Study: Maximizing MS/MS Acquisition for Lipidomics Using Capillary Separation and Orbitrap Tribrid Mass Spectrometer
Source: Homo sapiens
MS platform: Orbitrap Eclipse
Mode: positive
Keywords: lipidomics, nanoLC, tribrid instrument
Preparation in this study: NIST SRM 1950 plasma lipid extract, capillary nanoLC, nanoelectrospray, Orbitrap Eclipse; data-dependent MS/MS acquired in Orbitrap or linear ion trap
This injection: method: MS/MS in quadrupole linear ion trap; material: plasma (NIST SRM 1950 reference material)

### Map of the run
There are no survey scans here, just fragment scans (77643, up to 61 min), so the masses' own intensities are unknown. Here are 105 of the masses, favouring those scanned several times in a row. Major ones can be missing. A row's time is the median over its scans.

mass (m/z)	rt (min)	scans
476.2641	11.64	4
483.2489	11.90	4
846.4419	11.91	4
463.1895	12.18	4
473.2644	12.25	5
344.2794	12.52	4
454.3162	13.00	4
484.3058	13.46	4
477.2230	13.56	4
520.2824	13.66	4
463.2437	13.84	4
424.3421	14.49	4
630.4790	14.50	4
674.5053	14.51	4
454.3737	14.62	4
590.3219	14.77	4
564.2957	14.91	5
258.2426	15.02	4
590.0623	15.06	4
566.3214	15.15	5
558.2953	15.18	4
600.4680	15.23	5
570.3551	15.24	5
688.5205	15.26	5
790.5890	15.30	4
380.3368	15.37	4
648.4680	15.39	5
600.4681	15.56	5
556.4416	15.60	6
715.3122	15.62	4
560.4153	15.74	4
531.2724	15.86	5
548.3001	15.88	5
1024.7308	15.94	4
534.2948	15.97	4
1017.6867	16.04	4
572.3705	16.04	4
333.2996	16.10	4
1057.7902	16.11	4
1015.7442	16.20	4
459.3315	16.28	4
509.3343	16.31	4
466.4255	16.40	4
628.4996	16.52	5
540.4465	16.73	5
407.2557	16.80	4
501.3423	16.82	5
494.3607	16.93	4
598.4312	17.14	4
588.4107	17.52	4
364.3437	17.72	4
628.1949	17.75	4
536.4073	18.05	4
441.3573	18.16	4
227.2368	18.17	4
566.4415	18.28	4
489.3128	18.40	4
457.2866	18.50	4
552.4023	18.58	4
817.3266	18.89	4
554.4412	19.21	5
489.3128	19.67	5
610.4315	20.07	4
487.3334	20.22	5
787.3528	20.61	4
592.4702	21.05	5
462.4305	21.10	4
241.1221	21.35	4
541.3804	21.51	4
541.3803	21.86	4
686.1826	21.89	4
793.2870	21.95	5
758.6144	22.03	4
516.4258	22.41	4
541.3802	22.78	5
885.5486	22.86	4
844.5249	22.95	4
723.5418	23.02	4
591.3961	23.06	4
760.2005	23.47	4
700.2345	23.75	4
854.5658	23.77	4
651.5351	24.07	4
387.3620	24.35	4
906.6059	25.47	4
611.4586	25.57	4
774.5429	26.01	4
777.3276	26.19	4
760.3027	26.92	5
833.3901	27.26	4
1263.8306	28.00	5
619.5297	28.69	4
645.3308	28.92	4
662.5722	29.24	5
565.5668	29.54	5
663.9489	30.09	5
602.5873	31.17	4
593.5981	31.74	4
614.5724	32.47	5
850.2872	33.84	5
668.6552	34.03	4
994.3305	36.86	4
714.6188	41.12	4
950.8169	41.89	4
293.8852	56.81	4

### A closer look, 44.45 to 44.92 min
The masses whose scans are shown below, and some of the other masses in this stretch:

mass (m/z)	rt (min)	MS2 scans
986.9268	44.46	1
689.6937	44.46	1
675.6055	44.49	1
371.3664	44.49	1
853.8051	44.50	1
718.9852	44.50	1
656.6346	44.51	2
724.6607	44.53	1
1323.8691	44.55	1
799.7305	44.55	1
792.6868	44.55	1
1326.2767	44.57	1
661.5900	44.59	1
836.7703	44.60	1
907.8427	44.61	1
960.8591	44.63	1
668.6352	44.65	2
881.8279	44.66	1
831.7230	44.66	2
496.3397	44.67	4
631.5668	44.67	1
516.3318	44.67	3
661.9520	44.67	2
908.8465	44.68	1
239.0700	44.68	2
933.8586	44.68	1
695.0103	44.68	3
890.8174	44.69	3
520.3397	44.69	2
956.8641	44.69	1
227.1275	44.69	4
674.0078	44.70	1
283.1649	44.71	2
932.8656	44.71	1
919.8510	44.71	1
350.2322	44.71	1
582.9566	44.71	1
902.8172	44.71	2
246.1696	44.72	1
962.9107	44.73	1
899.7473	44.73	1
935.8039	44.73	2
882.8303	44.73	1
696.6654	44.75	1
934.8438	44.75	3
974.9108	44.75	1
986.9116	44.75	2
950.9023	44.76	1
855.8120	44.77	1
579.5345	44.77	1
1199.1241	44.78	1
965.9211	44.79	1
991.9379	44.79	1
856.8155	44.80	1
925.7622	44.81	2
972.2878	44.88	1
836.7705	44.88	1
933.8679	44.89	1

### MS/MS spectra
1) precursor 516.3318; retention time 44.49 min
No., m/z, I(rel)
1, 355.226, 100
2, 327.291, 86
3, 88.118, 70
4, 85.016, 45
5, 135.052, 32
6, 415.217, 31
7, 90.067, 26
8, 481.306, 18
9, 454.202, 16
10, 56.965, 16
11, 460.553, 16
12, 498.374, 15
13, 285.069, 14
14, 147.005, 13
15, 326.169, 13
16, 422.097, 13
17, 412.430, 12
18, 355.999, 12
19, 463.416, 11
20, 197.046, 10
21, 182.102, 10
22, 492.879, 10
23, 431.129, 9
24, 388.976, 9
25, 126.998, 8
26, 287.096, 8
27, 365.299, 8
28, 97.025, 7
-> Ion formula probably C30H46NO6+.
Peak formulas, by exact mass:
- 182.102 = C6H16NO5+
- 197.046 = C12H7NO2+•
- 327.291 = C23H37N+•
- 355.226 = C23H31O3+

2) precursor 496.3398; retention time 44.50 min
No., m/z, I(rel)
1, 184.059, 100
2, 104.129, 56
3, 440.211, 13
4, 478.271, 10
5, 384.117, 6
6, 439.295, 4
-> Ion formula C24H51NO7P+; adduct and structure open. Likely class: Glycerophospholipids. A better scan would help confirm this.
Peak formulas, by exact mass:
- 184.059 = C8H10NO4+

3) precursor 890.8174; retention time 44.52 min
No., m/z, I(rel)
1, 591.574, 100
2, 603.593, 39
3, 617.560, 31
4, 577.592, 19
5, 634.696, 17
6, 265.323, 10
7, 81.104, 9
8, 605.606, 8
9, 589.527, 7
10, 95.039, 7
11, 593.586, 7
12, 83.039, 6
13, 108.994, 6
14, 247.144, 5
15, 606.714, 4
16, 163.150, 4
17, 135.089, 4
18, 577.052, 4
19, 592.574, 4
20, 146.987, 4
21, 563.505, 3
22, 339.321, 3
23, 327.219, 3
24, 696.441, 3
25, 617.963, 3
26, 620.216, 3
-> Ion formula probably C56H108NO6+.

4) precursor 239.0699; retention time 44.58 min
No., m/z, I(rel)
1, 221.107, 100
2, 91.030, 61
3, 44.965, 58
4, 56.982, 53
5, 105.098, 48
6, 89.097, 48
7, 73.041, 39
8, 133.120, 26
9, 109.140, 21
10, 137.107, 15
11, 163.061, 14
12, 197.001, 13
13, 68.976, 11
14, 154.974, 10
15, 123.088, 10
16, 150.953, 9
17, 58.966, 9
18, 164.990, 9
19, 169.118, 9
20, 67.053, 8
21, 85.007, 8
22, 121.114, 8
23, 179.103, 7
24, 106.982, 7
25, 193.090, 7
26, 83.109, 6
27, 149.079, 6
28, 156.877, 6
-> No confident formula. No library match.

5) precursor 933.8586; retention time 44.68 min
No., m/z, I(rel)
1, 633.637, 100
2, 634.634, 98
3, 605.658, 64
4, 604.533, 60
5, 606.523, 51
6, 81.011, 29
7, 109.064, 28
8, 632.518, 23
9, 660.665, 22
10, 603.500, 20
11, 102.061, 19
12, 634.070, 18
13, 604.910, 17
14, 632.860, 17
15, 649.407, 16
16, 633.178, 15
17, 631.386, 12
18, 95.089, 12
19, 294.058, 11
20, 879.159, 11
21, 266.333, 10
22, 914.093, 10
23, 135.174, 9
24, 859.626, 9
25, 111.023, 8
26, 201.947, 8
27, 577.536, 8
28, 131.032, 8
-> Ion formula probably C58H113N2O6+. This ion alone may not settle the call.

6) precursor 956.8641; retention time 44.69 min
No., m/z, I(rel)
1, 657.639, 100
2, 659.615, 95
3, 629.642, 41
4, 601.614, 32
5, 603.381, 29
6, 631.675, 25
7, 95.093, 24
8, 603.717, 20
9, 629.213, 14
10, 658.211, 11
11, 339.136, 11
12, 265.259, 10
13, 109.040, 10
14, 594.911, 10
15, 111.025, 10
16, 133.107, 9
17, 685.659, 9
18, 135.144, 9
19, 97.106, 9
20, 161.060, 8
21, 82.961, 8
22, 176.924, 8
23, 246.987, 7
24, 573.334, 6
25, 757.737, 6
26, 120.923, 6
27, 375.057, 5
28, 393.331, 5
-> Ion formula C61H114NO6+; adduct and structure open. Likely class: Glycerolipids.
Peak formulas, by exact mass:
- 161.060 = C10H9O2+
- 631.675 = C44H87O+
- 657.639 = C41H85O5+
- 659.615 = C40H83O6+

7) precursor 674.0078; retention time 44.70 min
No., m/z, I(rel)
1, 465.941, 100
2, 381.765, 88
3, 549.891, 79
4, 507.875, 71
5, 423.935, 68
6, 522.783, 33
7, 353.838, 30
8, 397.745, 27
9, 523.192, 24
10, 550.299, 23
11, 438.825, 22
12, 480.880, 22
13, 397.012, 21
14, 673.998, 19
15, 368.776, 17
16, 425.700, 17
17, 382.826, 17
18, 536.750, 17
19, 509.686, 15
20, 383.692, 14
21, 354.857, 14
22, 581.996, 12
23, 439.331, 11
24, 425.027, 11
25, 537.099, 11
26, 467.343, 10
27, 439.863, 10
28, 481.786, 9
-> Likely inorganic or metal-containing ion.

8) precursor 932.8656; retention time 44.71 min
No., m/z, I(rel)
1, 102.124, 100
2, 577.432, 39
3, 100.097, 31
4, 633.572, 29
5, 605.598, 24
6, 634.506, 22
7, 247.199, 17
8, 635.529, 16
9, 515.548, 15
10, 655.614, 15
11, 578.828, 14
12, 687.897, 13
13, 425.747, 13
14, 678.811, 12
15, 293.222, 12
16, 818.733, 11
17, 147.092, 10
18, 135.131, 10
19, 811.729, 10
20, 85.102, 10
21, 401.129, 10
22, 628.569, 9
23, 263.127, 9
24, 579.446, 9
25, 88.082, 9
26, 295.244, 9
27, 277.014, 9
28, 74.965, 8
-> Ion formula probably C59H114NO6+. Much of the strong signal is not assigned to this ion.

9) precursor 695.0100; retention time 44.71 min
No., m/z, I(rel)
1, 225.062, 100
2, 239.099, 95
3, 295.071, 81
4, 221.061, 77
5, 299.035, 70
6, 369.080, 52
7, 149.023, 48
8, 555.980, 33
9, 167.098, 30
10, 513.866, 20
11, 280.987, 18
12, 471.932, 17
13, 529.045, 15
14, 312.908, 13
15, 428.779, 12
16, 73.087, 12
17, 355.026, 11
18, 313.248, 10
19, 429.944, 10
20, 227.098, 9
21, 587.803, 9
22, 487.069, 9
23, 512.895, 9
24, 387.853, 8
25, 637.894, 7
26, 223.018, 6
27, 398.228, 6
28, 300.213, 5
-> Likely inorganic or metal-containing ion. A better scan would help confirm this.

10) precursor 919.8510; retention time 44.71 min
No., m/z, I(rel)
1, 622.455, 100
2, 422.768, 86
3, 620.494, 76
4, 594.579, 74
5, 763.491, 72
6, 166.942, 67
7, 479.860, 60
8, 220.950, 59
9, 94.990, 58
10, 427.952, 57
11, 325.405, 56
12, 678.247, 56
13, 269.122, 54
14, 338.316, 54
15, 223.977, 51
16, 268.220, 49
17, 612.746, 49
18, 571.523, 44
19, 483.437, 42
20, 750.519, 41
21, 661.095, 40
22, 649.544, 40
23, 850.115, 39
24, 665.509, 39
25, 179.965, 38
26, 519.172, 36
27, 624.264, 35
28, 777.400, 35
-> Ion formula probably C58H112NO6+. What was isolated is the M+1 isotope of that ion.

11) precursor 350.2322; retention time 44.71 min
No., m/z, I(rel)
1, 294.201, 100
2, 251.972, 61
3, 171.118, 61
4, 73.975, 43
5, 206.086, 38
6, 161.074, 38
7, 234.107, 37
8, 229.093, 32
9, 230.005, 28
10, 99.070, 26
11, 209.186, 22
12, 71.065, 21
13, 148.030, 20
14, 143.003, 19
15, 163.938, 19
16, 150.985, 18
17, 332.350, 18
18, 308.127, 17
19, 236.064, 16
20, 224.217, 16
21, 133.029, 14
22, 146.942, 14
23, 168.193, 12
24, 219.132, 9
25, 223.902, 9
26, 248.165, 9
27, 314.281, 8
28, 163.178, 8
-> Ion formula probably C20H32NO4+. Much of the strong signal is not assigned to this ion.

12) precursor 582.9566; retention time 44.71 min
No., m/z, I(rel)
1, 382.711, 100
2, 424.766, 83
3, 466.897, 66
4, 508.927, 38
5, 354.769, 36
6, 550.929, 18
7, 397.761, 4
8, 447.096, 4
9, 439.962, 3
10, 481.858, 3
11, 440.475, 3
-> Likely inorganic or metal-containing ion.

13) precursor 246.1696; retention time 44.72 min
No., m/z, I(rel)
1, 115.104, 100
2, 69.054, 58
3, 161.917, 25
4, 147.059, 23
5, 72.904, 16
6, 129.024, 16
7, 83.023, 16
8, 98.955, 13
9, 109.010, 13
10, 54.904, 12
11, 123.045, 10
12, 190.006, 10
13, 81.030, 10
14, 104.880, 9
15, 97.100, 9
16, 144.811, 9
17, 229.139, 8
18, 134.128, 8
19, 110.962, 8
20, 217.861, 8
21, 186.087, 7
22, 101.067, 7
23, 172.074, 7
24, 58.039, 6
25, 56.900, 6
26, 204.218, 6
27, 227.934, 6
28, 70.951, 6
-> Ion formula probably C12H24NO4+. A better scan would help confirm this. Much of the strong signal is not assigned to this ion.

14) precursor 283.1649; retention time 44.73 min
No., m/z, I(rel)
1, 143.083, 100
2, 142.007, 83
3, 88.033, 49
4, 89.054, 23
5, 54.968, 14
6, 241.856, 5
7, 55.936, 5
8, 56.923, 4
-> Ion formula probably C14H23N2O4+. A better scan would help confirm this. Much of the strong signal is not assigned to this ion.

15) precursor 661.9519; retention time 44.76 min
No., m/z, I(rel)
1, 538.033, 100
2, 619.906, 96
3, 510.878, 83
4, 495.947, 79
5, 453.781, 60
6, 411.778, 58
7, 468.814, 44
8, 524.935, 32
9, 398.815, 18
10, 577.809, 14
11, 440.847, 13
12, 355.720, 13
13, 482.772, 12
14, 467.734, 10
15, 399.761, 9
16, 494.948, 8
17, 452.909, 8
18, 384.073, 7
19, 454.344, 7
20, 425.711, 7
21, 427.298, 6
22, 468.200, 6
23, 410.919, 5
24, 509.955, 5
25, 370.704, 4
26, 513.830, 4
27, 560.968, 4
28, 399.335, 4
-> Likely inorganic or metal-containing ion.

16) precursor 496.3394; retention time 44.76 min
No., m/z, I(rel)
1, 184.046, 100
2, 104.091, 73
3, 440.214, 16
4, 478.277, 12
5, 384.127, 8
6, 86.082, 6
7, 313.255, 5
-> Ion formula C24H51NO7P+; adduct and structure open. A better scan would help confirm this.

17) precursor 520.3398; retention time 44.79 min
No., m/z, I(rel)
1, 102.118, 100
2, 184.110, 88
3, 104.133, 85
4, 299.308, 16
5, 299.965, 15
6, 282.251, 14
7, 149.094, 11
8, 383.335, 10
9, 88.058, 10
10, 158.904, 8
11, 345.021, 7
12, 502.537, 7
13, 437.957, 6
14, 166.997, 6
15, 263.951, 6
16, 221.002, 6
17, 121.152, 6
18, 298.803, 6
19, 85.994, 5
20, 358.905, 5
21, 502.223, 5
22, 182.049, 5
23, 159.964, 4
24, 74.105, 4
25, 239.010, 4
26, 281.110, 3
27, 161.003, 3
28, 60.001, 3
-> Ion formula probably C26H51NO7P+. Much of the strong signal is not assigned to this ion.

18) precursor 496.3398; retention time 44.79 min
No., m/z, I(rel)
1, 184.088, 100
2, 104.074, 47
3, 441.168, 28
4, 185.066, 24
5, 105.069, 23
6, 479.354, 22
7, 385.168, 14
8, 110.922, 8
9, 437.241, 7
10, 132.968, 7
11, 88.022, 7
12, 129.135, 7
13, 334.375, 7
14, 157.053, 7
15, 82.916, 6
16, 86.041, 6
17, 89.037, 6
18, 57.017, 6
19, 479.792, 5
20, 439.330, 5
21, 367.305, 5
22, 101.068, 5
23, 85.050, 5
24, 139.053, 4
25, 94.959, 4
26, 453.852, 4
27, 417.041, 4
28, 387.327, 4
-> Ion formula probably C24H51NO7P+.
Peak formulas, by exact mass:
- 105.069 = C8H9+
- 132.968 = C3H2O4P+
- 139.053 = C11H7+

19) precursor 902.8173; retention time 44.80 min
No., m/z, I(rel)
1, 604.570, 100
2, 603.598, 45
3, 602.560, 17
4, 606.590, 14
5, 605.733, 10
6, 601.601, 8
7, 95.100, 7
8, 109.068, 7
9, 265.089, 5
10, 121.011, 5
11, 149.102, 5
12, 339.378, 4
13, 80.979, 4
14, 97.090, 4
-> Ion formula probably C57H108NO6+.

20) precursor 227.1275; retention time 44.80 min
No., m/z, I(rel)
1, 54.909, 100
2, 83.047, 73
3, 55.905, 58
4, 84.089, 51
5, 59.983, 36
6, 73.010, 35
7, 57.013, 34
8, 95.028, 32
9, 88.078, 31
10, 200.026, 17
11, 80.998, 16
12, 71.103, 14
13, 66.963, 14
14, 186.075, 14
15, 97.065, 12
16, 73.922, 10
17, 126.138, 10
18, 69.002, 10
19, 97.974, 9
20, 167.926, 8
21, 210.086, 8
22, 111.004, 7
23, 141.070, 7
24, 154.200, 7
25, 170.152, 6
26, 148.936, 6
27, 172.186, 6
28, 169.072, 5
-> Ion formula C12H19O4+; adduct and structure open. A better scan would help confirm this. Much of the strong signal is not assigned to this ion.

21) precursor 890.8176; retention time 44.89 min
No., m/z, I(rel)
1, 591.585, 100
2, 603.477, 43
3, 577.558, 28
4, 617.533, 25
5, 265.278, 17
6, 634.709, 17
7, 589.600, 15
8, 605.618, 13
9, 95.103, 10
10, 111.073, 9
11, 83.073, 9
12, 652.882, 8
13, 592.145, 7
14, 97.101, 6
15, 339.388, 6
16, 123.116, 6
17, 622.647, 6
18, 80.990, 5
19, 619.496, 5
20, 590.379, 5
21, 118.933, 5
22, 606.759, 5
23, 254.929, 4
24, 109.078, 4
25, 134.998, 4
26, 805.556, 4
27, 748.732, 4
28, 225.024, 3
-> Ion formula probably C56H108NO6+.

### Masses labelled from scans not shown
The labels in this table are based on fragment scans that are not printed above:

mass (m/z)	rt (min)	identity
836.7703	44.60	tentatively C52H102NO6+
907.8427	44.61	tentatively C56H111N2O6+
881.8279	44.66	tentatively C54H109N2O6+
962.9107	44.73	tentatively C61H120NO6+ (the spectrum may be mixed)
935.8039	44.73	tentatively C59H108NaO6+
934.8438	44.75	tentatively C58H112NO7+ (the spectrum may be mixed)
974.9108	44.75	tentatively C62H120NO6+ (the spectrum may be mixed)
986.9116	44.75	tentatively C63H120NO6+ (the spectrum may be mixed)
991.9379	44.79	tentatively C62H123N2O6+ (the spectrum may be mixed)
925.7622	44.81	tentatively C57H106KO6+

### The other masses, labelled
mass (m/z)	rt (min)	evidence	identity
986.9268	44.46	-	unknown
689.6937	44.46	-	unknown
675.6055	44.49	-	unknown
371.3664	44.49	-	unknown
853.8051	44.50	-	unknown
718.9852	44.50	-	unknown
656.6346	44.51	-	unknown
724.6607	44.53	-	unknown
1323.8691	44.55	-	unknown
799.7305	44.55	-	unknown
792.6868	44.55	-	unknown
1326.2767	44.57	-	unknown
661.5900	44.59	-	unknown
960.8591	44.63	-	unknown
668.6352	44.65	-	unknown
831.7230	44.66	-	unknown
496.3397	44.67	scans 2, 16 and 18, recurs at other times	probably C24H51NO7P+ (perhaps background, or a peak's tail)
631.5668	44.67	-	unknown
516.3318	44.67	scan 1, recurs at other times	tentatively C30H46NO6+ (perhaps background, or a peak's tail)
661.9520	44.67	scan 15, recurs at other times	probably an inorganic or metal-containing ion (perhaps background, or a peak's tail)
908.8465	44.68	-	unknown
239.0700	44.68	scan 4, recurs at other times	unknown (perhaps background, or a peak's tail)
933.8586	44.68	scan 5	tentatively C58H113N2O6+
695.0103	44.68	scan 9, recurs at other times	probably an inorganic or metal-containing ion (perhaps background, or a peak's tail)
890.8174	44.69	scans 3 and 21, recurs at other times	tentatively C56H108NO6+ (perhaps background, or a peak's tail)
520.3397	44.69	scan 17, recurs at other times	tentatively C26H51NO7P+ (the spectrum may be mixed) (perhaps background, or a peak's tail)
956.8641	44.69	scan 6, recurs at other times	C61H114NO6+ (perhaps background, or a peak's tail)
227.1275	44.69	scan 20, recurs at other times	probably C12H19O4+ (the spectrum may be mixed) (perhaps background, or a peak's tail)
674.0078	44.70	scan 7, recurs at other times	probably an inorganic or metal-containing ion (perhaps background, or a peak's tail)
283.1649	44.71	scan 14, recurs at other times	tentatively C14H23N2O4+ (the spectrum may be mixed) (perhaps background, or a peak's tail)
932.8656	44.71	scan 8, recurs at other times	tentatively C59H114NO6+ (the spectrum may be mixed) (perhaps background, or a peak's tail)
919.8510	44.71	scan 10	perhaps an isotope peak of C58H112NO6+
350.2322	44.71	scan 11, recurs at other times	tentatively C20H32NO4+ (the spectrum may be mixed) (perhaps background, or a peak's tail)
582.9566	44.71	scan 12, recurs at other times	probably an inorganic or metal-containing ion (perhaps background, or a peak's tail)
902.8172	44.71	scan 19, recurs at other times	tentatively C57H108NO6+ (perhaps background, or a peak's tail)
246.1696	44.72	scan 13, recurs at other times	tentatively C12H24NO4+ (the spectrum may be mixed) (perhaps background, or a peak's tail)
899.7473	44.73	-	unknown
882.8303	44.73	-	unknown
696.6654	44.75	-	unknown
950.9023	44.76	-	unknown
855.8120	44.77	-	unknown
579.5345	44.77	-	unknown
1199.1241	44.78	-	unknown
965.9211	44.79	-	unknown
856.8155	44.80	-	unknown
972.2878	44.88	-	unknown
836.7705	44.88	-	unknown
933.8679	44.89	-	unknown